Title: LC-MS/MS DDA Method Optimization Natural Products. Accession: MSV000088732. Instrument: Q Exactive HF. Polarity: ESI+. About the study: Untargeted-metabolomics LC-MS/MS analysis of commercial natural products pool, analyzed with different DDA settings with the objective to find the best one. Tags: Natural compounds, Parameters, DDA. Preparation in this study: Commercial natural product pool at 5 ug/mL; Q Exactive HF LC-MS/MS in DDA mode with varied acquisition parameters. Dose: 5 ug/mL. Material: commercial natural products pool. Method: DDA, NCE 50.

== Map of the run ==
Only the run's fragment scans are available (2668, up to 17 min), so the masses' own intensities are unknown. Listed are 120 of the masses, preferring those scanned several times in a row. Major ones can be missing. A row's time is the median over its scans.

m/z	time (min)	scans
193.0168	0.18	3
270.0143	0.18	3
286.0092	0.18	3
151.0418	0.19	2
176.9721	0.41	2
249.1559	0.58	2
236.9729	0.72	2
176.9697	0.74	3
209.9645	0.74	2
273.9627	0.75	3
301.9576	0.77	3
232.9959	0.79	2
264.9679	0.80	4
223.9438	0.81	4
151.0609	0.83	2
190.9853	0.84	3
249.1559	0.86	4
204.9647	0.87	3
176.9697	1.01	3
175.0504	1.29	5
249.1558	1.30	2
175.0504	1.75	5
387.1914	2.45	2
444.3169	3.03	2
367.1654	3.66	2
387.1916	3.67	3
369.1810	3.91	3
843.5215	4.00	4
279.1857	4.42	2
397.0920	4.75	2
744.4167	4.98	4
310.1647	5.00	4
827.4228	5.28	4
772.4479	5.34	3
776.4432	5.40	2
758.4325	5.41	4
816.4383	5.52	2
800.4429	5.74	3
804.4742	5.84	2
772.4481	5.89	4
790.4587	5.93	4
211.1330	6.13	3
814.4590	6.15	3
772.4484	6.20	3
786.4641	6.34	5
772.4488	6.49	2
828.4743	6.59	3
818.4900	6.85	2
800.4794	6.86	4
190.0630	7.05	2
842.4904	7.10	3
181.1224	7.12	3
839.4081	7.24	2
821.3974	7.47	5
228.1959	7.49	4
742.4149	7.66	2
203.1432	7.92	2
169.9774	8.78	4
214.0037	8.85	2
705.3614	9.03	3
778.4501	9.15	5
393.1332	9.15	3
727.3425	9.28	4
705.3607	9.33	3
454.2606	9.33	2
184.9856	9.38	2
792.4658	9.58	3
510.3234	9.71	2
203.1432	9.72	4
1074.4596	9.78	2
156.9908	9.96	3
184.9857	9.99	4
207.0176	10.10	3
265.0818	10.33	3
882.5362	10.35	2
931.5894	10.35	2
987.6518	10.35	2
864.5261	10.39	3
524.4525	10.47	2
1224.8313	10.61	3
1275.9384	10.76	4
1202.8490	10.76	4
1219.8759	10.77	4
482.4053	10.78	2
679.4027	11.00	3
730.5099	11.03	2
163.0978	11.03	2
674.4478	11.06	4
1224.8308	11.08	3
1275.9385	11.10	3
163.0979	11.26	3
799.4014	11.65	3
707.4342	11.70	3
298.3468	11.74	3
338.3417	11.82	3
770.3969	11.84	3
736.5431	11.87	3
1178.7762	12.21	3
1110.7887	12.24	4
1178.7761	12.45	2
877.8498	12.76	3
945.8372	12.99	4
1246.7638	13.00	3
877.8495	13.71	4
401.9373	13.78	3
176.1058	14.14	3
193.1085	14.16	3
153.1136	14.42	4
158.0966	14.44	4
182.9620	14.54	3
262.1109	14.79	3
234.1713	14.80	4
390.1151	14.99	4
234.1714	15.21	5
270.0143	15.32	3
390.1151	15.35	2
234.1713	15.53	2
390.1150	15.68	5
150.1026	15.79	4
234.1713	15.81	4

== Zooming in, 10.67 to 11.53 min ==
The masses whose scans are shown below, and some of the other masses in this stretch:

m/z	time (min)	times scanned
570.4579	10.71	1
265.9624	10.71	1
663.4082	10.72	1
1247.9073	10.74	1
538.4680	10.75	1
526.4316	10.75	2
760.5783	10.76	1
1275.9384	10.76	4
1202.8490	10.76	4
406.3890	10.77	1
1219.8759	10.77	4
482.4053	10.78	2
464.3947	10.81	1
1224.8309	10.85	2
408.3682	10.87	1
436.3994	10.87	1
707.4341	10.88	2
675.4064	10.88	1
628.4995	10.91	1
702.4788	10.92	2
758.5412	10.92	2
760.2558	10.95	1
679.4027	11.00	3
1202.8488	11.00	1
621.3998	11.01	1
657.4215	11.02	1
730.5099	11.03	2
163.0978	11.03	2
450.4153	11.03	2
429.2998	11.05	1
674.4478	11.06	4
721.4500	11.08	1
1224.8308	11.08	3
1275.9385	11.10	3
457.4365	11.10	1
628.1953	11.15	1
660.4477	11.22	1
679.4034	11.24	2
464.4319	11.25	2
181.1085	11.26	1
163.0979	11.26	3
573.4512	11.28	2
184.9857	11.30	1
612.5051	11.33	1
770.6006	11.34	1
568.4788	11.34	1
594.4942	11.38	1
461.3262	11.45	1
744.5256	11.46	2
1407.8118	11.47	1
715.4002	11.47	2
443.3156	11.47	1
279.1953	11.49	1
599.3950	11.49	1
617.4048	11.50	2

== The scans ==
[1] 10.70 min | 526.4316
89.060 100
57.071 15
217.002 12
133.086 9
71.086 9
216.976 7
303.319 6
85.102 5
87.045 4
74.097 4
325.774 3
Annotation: [M+NH4]+ of C27H56O8; a weak lead is CCCCCCCCCCCCCOCCOCCOCCOCCOCCOCCOCCO or something close to it. Estimated probability 0.66. Likely class: Organooxygen compounds.
Annotated peaks: m/z 57.071 C4H9+; m/z 71.086 C5H11+; m/z 85.102 C6H13+

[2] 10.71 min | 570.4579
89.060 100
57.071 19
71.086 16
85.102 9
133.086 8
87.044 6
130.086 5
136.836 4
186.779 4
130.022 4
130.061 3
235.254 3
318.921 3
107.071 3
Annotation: [M+NH4]+ of C29H60O9; a weak lead is CCCCCCCCCCCCCOCCOCCOCCOCCOCCOCCOCCOCCO or something close to it. Estimated probability 0.52. Likely class: Organooxygen compounds.
Annotated peaks: m/z 57.071 C4H9+; m/z 71.086 C5H11+; m/z 85.102 C6H13+; m/z 87.044 C4H7O2+; m/z 89.060 C4H9O2+; m/z 133.086 C6H13O3+

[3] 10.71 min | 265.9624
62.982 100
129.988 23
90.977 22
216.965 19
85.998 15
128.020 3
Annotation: Likely inorganic or metal-containing ion. Estimated probability 0.80.

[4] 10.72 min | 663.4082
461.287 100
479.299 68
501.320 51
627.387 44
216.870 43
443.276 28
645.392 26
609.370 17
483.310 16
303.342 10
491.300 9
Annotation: Likely formula C35H60O10 ([M+Na]+, ion C35H60NaO10+). Estimated probability 0.89.
Annotated peaks: m/z 461.287 C25H42NaO6+; m/z 479.299 C25H44NaO7+ (C10H16O3 lost); m/z 483.310 C28H44NaO5+ (C7H16O5 lost); m/z 501.320 C28H46NaO6+ (C7H14O4 lost)
Candidates for C35H60O10 [M+Na]+, with the chance of each: 19% CCC1(C2OC(C3OC(O)(CO)C(C)CC3C)CC2C)CCC(C2(C)CCC3(CC(O)C(C)C(C(C)CC=C(C)OO)O3)O2)O1; 4% CCC1(C2OC(C3OC(O)(CO)C(C)CC3C)CC2C)CCC(C2(C)CCC3(CC(O)C(C)C(C(C)CC(C)C(=O)O)O3)O2)O1 (in silico); 77% not listed

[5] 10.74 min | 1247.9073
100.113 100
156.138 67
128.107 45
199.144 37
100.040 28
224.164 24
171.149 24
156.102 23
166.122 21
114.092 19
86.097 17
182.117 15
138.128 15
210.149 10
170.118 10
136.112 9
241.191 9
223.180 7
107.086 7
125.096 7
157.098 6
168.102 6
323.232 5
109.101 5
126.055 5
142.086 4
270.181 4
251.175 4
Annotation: Likely formula C64H115N11O12 ([M+NH4]+, ion C64H119N12O12+). Estimated probability 0.93. Likely class: Peptidomimetics.
Annotated peaks: m/z 86.097 C5H12N+; m/z 100.040 C4H6NO2+; m/z 100.113 C6H14N+; m/z 107.086 C8H11+; m/z 109.101 C8H13+; m/z 114.092 C6H12NO+; m/z 125.096 C8H13O+; m/z 126.055 C6H8NO2+; m/z 128.107 C7H14NO+; m/z 136.112 C9H14N+; m/z 138.128 C9H16N+; m/z 142.086 C7H12NO2+; m/z 156.102 C8H14NO2+; m/z 156.138 C9H18NO+; m/z 157.098 C7H13N2O2+; m/z 166.122 C10H16NO+; m/z 168.102 C9H14NO2+; m/z 170.118 C9H16NO2+; m/z 171.149 C9H19N2O+; m/z 182.117 C10H16NO2+; m/z 199.144 C10H19N2O2+; m/z 210.149 C12H20NO2+; m/z 223.180 C13H23N2O+; m/z 224.164 C13H22NO2+; m/z 241.191 C13H25N2O2+
Candidates for C64H115N11O12 [M+NH4]+, with the chance of each: 19% CC=CCC(C)C(O)C1C(=O)NC(CC)C(=O)N(C)CC(=O)N(C)C(CC(C)C)C(=O)NC(C(C)C)C(=O)N(C)C(CC(C)C)C(=O)NC(C(C)C)C(=O)NC(C)C(=O)N(C)C(CC(C)C)C(=O)N(C)C(CC(C)C)C(=O)N(C)C(C(C)C)C(=O)N1C; 3% CC=CCC(C)C(O)C1C(=O)NC(CCC)C(=O)N(C)CC(=O)N(C)C(CC(C)C)C(=O)NC(CC(C)C)C(=O)N(C)C(CC(C)C)C(=O)NC(C)C(=O)NC(C)C(=O)N(C)C(CC(C)C)C(=O)N(C)C(CC(C)C)C(=O)N(C)C(C(C)C)C(=O)N1C; 78% not listed

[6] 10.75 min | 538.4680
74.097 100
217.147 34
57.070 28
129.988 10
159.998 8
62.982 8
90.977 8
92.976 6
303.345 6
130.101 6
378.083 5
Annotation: Best ion formula, uncertain: C29H64NO7+. A better scan would help confirm this. Estimated probability 0.79.
Annotated peaks: m/z 57.070 C4H9+

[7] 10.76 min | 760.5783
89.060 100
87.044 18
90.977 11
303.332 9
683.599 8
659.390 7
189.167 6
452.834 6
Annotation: Likely formula C38H78O13 ([M+NH4]+, ion C38H82NO13+). Estimated probability 0.75. Likely class: Organooxygen compounds. A better scan would help confirm this.
Annotated peaks: m/z 87.044 C4H7O2+; m/z 89.060 C4H9O2+
Candidates for C38H78O13 [M+NH4]+, with the chance of each: 26% CCCCCCCCCCCCCCOCCOCCOCCOCCOCCOCCOCCOCCOCCOCCOCCOCCO; 74% not listed

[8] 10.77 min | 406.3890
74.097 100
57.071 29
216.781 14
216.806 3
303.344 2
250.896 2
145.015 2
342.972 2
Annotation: Best ion formula, uncertain: C23H52NO4+. Estimated probability 0.54.
Annotated peaks: m/z 57.071 C4H9+; m/z 74.097 C4H12N+

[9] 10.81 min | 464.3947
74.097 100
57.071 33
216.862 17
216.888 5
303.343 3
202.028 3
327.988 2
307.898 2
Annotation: The ion is C25H54NO6+. Another ion of the same compound would help confirm this. Estimated probability 0.90.
Annotated peaks: m/z 57.071 C4H9+; m/z 74.097 C4H12N+

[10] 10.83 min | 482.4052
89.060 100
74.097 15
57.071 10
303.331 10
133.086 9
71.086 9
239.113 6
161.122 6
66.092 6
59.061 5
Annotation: Likely formula C25H52O7 ([M+NH4]+, ion C25H56NO7+). Estimated probability 0.93. Likely class: Organooxygen compounds.
Annotated peaks: m/z 57.071 C4H9+; m/z 71.086 C5H11+; m/z 239.113 C9H19O7+
Candidates for C25H52O7 [M+NH4]+, with the chance of each: 51% CCCCCCCCCCCCCOCCOCCOCCOCCOCCOCCO; 4% CC(C)CCCCCCCCCCOCCOCCOCCOCCOCCOCCO; 45% not listed

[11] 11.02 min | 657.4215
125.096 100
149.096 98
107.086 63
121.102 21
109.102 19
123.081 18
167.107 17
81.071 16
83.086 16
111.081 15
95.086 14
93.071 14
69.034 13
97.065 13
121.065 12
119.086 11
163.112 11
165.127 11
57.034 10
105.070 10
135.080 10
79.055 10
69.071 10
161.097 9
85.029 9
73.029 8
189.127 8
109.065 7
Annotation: The ion is C35H61O11+. Another ion of the same compound would help confirm this. Estimated probability 0.94.
Annotated peaks: m/z 57.034 C3H5O+; m/z 69.034 C4H5O+; m/z 69.071 C5H9+; m/z 73.029 C3H5O2+; m/z 79.055 C6H7+; m/z 81.071 C6H9+; m/z 83.086 C6H11+; m/z 85.029 C4H5O2+; m/z 93.071 C7H9+; m/z 95.086 C7H11+; m/z 97.065 C6H9O+; m/z 105.070 C8H9+; m/z 107.086 C8H11+; m/z 109.065 C7H9O+; m/z 109.102 C8H13+; m/z 111.081 C7H11O+; m/z 119.086 C9H11+; m/z 121.065 C8H9O+; m/z 121.102 C9H13+; m/z 123.081 C8H11O+; m/z 125.096 C8H13O+; m/z 135.080 C9H11O+; m/z 149.096 C10H13O+; m/z 161.097 C11H13O+; m/z 163.112 C11H15O+; m/z 165.127 C11H17O+; m/z 167.107 C10H15O2+; m/z 189.127 C13H17O+

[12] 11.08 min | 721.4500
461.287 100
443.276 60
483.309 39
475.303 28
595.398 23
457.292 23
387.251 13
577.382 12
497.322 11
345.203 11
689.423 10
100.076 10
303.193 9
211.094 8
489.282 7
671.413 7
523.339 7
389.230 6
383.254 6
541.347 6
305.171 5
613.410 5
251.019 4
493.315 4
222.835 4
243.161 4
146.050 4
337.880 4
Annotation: Likely formula C38H66O11 ([M+Na]+, ion C38H66NaO11+). A better scan would help confirm this. Estimated probability 0.88.
Annotated peaks: m/z 211.094 C9H16NaO4+; m/z 251.019 C11H7O7+; m/z 303.193 C17H28NaO3+; m/z 387.251 C22H36NaO4+; m/z 389.230 C21H34NaO5+; m/z 443.276 C25H40NaO5+; m/z 461.287 C25H42NaO6+; m/z 475.303 C26H44NaO6+; m/z 483.309 C28H44NaO5+; m/z 489.282 C26H42NaO7+; m/z 493.315 C26H46NaO7+; m/z 689.423 C37H62NaO10+ (CH4O lost)

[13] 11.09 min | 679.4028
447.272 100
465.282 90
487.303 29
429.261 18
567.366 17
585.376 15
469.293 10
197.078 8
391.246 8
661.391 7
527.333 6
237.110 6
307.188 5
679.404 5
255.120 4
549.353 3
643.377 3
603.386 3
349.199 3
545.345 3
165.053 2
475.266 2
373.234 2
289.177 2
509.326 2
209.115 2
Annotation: [M+Na]+ of C35H60O11; a weak lead is Monensin B, COC(C(C)C(=O)O)C(C)C1OC2(CCC(C)(C3CCC(C)(C4OC(C5OC(O)(CO)C(C)CC5C)CC4C)O3)O2)CC(O)C1C or something close to it. Estimated probability 0.52. Likely class: Fatty Acyls.
Annotated peaks: m/z 197.078 C8H14NaO4+; m/z 237.110 C11H18NaO4+; m/z 307.188 C16H28NaO4+; m/z 391.246 C21H36NaO5+; m/z 429.261 C24H38NaO5+; m/z 447.272 C24H40NaO6+; m/z 465.282 C24H42NaO7+; m/z 469.293 C27H42NaO5+; m/z 487.303 C27H44NaO6+ (C8H16O5 lost); m/z 585.376 C33H54NaO7+ (C2H6O4 lost); m/z 679.404 precursor
Candidates for C35H60O11 [M+Na]+, with the chance of each: 25% Monensin B, COC(C(C)C(=O)O)C(C)C1OC2(CCC(C)(C3CCC(C)(C4OC(C5OC(O)(CO)C(C)CC5C)CC4C)O3)O2)CC(O)C1C; 75% not listed

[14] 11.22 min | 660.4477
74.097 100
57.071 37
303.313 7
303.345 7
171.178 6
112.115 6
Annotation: Best ion formula, uncertain: C38H62NO8+. A better scan would help confirm this. Estimated probability 0.77.
Annotated peaks: m/z 57.071 C4H9+; m/z 74.097 C4H12N+

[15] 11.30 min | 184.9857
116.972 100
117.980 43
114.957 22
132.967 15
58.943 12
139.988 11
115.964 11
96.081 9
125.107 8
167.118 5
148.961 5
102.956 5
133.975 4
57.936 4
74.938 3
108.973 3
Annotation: Likely inorganic or metal-containing ion. Estimated probability 0.80.

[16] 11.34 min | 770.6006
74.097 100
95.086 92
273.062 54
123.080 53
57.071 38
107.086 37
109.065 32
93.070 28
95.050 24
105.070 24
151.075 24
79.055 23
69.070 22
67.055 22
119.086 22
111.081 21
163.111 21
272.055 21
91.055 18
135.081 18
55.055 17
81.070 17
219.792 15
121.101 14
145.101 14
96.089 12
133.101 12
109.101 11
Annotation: Best ion formula, uncertain: C40H84NO12+. Another ion of the same compound would help confirm this. Estimated probability 0.51.
Annotated peaks: m/z 55.055 C4H7+; m/z 57.071 C4H9+; m/z 67.055 C5H7+; m/z 69.070 C5H9+; m/z 74.097 C4H12N+; m/z 79.055 C6H7+; m/z 81.070 C6H9+; m/z 91.055 C7H7+; m/z 93.070 C7H9+; m/z 95.050 C6H7O+; m/z 95.086 C7H11+; m/z 105.070 C8H9+; m/z 107.086 C8H11+; m/z 109.065 C7H9O+; m/z 109.101 C8H13+; m/z 111.081 C7H11O+; m/z 119.086 C9H11+; m/z 121.101 C9H13+; m/z 123.080 C8H11O+; m/z 133.101 C10H13+; m/z 135.081 C9H11O+; m/z 145.101 C11H13+; m/z 151.075 C9H11O2+; m/z 163.111 C11H15O+

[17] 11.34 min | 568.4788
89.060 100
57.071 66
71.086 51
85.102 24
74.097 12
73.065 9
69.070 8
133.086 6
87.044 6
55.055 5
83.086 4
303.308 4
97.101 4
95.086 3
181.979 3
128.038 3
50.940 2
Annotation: [M+NH4]+ of C30H62O8; a weak lead is CCCCCCCCCCCCOCCOCCOCCOCCOCCOCCOCCOCCCC or something close to it. Estimated probability 0.57. Likely class: Organooxygen compounds.
Annotated peaks: m/z 55.055 C4H7+; m/z 57.071 C4H9+; m/z 69.070 C5H9+; m/z 71.086 C5H11+; m/z 73.065 C4H9O+; m/z 83.086 C6H11+; m/z 85.102 C6H13+; m/z 87.044 C4H7O2+

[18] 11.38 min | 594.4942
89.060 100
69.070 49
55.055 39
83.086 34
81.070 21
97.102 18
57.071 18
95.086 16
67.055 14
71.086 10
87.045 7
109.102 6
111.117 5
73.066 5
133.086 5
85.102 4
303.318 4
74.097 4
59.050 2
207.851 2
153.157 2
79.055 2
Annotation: [M+NH4]+ of C32H64O8; a weak lead is CCCCCCCCC=CCCCCCCCCOCCOCCOCCOCCOCCOCCOCCO or something close to it. Estimated probability 0.59. Likely class: Organooxygen compounds.
Annotated peaks: m/z 55.055 C4H7+; m/z 57.071 C4H9+; m/z 67.055 C5H7+; m/z 69.070 C5H9+; m/z 71.086 C5H11+; m/z 73.066 C4H9O+; m/z 81.070 C6H9+; m/z 83.086 C6H11+; m/z 87.045 C4H7O2+; m/z 95.086 C7H11+; m/z 97.102 C7H13+; m/z 109.102 C8H13+; m/z 111.117 C8H15+

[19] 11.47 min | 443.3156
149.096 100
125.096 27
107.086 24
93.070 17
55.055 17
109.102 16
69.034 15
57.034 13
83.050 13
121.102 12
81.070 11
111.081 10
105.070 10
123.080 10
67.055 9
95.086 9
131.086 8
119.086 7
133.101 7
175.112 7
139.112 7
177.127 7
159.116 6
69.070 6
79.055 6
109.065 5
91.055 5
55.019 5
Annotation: The ion is C28H43O4+. Estimated probability 0.92.
Annotated peaks: m/z 55.019 C3H3O+; m/z 55.055 C4H7+; m/z 57.034 C3H5O+; m/z 67.055 C5H7+; m/z 69.034 C4H5O+; m/z 69.070 C5H9+; m/z 79.055 C6H7+; m/z 81.070 C6H9+; m/z 83.050 C5H7O+; m/z 91.055 C7H7+; m/z 93.070 C7H9+; m/z 95.086 C7H11+; m/z 105.070 C8H9+; m/z 107.086 C8H11+; m/z 109.065 C7H9O+; m/z 109.102 C8H13+; m/z 111.081 C7H11O+; m/z 119.086 C9H11+; m/z 121.102 C9H13+; m/z 123.080 C8H11O+; m/z 125.096 C8H13O+; m/z 131.086 C10H11+; m/z 133.101 C10H13+; m/z 139.112 C9H15O+; m/z 149.096 C10H13O+; m/z 175.112 C12H15O+; m/z 177.127 C12H17O+

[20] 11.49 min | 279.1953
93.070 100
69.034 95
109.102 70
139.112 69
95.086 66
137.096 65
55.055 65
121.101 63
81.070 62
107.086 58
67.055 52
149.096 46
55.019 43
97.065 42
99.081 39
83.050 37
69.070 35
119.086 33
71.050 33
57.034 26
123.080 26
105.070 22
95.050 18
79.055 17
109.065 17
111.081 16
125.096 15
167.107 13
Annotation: The ion is C17H27O3+. Estimated probability 0.99.
Annotated peaks: m/z 55.019 C3H3O+; m/z 55.055 C4H7+; m/z 57.034 C3H5O+; m/z 67.055 C5H7+; m/z 69.034 C4H5O+; m/z 69.070 C5H9+; m/z 71.050 C4H7O+; m/z 79.055 C6H7+; m/z 81.070 C6H9+ (C11H18O3 lost); m/z 83.050 C5H7O+ (C12H20O2 lost); m/z 93.070 C7H9+ (C10H18O3 lost); m/z 95.050 C6H7O+ (C11H20O2 lost); m/z 95.086 C7H11+ (C10H16O3 lost); m/z 97.065 C6H9O+ (C11H18O2 lost); m/z 99.081 C6H11O+ (C11H16O2 lost); m/z 105.070 C8H9+ (C9H18O3 lost); m/z 107.086 C8H11+ (C9H16O3 lost); m/z 109.065 C7H9O+ (C10H18O2 lost); m/z 109.102 C8H13+ (C9H14O3 lost); m/z 111.081 C7H11O+ (C10H16O2 lost); m/z 119.086 C9H11+ (C8H16O3 lost); m/z 121.101 C9H13+ (C8H14O3 lost); m/z 123.080 C8H11O+ (C9H16O2 lost); m/z 125.096 C8H13O+ (C9H14O2 lost); m/z 137.096 C9H13O+ (C8H14O2 lost); m/z 139.112 C9H15O+ (C8H12O2 lost); m/z 149.096 C10H13O+ (C7H14O2 lost); m/z 167.107 C10H15O2+ (C7H12O lost)
Candidates for C17H28O4 [M+H-H2O]+, with the chance of each: 10% 10-Deoxymethynolide, CCC1OC(=O)C(C)C(O)C(C)CC(C)C(=O)C=CC1C; 90% not listed

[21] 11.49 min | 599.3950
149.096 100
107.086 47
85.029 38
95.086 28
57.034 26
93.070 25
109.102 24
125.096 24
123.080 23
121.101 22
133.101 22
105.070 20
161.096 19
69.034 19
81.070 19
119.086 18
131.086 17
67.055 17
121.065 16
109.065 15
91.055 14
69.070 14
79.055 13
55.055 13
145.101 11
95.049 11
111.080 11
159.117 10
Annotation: The ion is C36H55O7+. Estimated probability 0.98.
Annotated peaks: m/z 55.055 C4H7+; m/z 57.034 C3H5O+; m/z 67.055 C5H7+; m/z 69.034 C4H5O+; m/z 69.070 C5H9+; m/z 79.055 C6H7+; m/z 81.070 C6H9+; m/z 85.029 C4H5O2+; m/z 91.055 C7H7+; m/z 93.070 C7H9+; m/z 95.049 C6H7O+; m/z 95.086 C7H11+; m/z 105.070 C8H9+; m/z 107.086 C8H11+; m/z 109.065 C7H9O+; m/z 109.102 C8H13+; m/z 111.080 C7H11O+; m/z 119.086 C9H11+; m/z 121.065 C8H9O+; m/z 121.101 C9H13+; m/z 123.080 C8H11O+; m/z 125.096 C8H13O+; m/z 131.086 C10H11+; m/z 133.101 C10H13+; m/z 145.101 C11H13+; m/z 149.096 C10H13O+; m/z 159.117 C12H15+; m/z 161.096 C11H13O+

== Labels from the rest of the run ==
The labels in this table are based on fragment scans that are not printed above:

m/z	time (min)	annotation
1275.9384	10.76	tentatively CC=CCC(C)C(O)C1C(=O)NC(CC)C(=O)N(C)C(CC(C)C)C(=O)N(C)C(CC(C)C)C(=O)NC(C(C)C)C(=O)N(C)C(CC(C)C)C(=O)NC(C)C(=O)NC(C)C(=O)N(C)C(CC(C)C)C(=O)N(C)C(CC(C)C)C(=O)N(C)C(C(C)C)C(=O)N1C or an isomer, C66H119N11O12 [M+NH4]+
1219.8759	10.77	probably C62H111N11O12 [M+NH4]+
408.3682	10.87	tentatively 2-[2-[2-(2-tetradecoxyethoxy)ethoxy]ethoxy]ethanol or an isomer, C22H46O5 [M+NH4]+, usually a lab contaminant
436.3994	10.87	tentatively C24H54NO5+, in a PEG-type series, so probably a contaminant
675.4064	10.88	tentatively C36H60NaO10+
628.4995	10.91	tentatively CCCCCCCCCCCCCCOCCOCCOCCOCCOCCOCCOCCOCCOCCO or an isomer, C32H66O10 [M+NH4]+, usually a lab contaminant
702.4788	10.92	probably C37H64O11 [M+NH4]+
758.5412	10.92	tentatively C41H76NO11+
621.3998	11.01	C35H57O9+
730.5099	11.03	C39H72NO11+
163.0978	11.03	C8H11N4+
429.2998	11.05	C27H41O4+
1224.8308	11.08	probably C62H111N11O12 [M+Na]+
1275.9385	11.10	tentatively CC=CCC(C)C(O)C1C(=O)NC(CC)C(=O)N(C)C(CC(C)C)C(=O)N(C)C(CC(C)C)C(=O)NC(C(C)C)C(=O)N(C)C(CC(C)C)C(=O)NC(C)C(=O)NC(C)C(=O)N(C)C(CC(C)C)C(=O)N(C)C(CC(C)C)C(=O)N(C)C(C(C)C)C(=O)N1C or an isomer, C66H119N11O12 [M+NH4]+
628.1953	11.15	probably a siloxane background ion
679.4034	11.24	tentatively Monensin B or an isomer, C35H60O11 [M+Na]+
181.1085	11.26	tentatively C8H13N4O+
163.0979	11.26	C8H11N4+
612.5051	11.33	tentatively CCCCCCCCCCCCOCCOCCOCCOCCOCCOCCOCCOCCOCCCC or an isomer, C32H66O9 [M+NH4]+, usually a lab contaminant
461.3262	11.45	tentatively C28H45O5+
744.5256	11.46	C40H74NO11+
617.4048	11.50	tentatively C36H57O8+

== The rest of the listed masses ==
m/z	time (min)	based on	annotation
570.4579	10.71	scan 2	tentatively CCCCCCCCCCCCCOCCOCCOCCOCCOCCOCCOCCOCCO or an isomer, C29H60O9 [M+NH4]+, usually a lab contaminant
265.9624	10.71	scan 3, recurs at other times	probably an inorganic or metal-containing ion (perhaps background, or a peak's tail)
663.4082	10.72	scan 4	probably C35H60O10 [M+Na]+
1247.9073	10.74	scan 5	probably C64H115N11O12 [M+NH4]+
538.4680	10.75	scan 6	tentatively C29H64NO7+
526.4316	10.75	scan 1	tentatively CCCCCCCCCCCCCOCCOCCOCCOCCOCCOCCOCCO or an isomer, C27H56O8 [M+NH4]+, usually a lab contaminant
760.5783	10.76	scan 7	probably C38H78O13 [M+NH4]+
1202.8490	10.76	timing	probably [M+H]+ of the molecule that gives 1219.8759 (C62H111N11O12)
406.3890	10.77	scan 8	tentatively C23H52NO4+
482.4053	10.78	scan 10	probably C25H52O7 [M+NH4]+
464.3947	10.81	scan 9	probably C25H54NO6+
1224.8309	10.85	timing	probably [M+Na]+ of the molecule that gives 1219.8759 (C62H111N11O12)
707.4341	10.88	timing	probably [M+Na]+ of the molecule that gives 702.4788 (C37H64O11)
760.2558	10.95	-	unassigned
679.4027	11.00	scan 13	tentatively Monensin B or an isomer, C35H60O11 [M+Na]+
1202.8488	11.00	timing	probably [M+H]+ of the molecule that gives 1224.8308 (C62H111N11O12)
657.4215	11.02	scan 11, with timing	probably [M+H]+ of the molecule that gives 679.4027 (tentatively Monensin B or an isomer)
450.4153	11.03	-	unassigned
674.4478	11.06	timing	probably [M+NH4]+ of the molecule that gives 679.4027 (tentatively Monensin B or an isomer)
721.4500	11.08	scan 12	probably C38H66O11 [M+Na]+
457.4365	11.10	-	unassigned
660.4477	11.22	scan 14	tentatively C38H62NO8+
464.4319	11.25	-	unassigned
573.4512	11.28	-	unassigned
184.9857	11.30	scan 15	probably an inorganic or metal-containing ion
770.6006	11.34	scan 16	tentatively C40H84NO12+
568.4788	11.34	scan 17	tentatively CCCCCCCCCCCCOCCOCCOCCOCCOCCOCCOCCOCCCC or an isomer, C30H62O8 [M+NH4]+, usually a lab contaminant
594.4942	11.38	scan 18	tentatively CCCCCCCCC=CCCCCCCCCOCCOCCOCCOCCOCCOCCOCCO or an isomer, C32H64O8 [M+NH4]+, usually a lab contaminant
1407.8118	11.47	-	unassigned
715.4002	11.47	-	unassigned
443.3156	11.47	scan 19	C28H43O4+
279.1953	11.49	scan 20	C17H27O3+
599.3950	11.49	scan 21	C36H55O7+

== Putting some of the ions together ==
- At 10.77 min, 3 masses probably come from one molecule, C62H111N11O12: 1219.8759 [M+NH4]+, 1202.8490 [M+H]+ and 1224.8309 [M+Na]+.
- At 10.92 min, 2 masses probably come from one molecule, C37H64O11: 702.4788 [M+NH4]+ and 707.4341 [M+Na]+.
- At 11.00 min, 3 masses probably come from one molecule, tentatively Monensin B or an isomer (C35H60O11): 679.4027 [M+Na]+, 657.4215 [M+H]+ and 674.4478 [M+NH4]+.
- At 11.08 min, 2 masses probably come from one molecule, C62H111N11O12: 1224.8308 [M+Na]+ and 1202.8488 [M+H]+.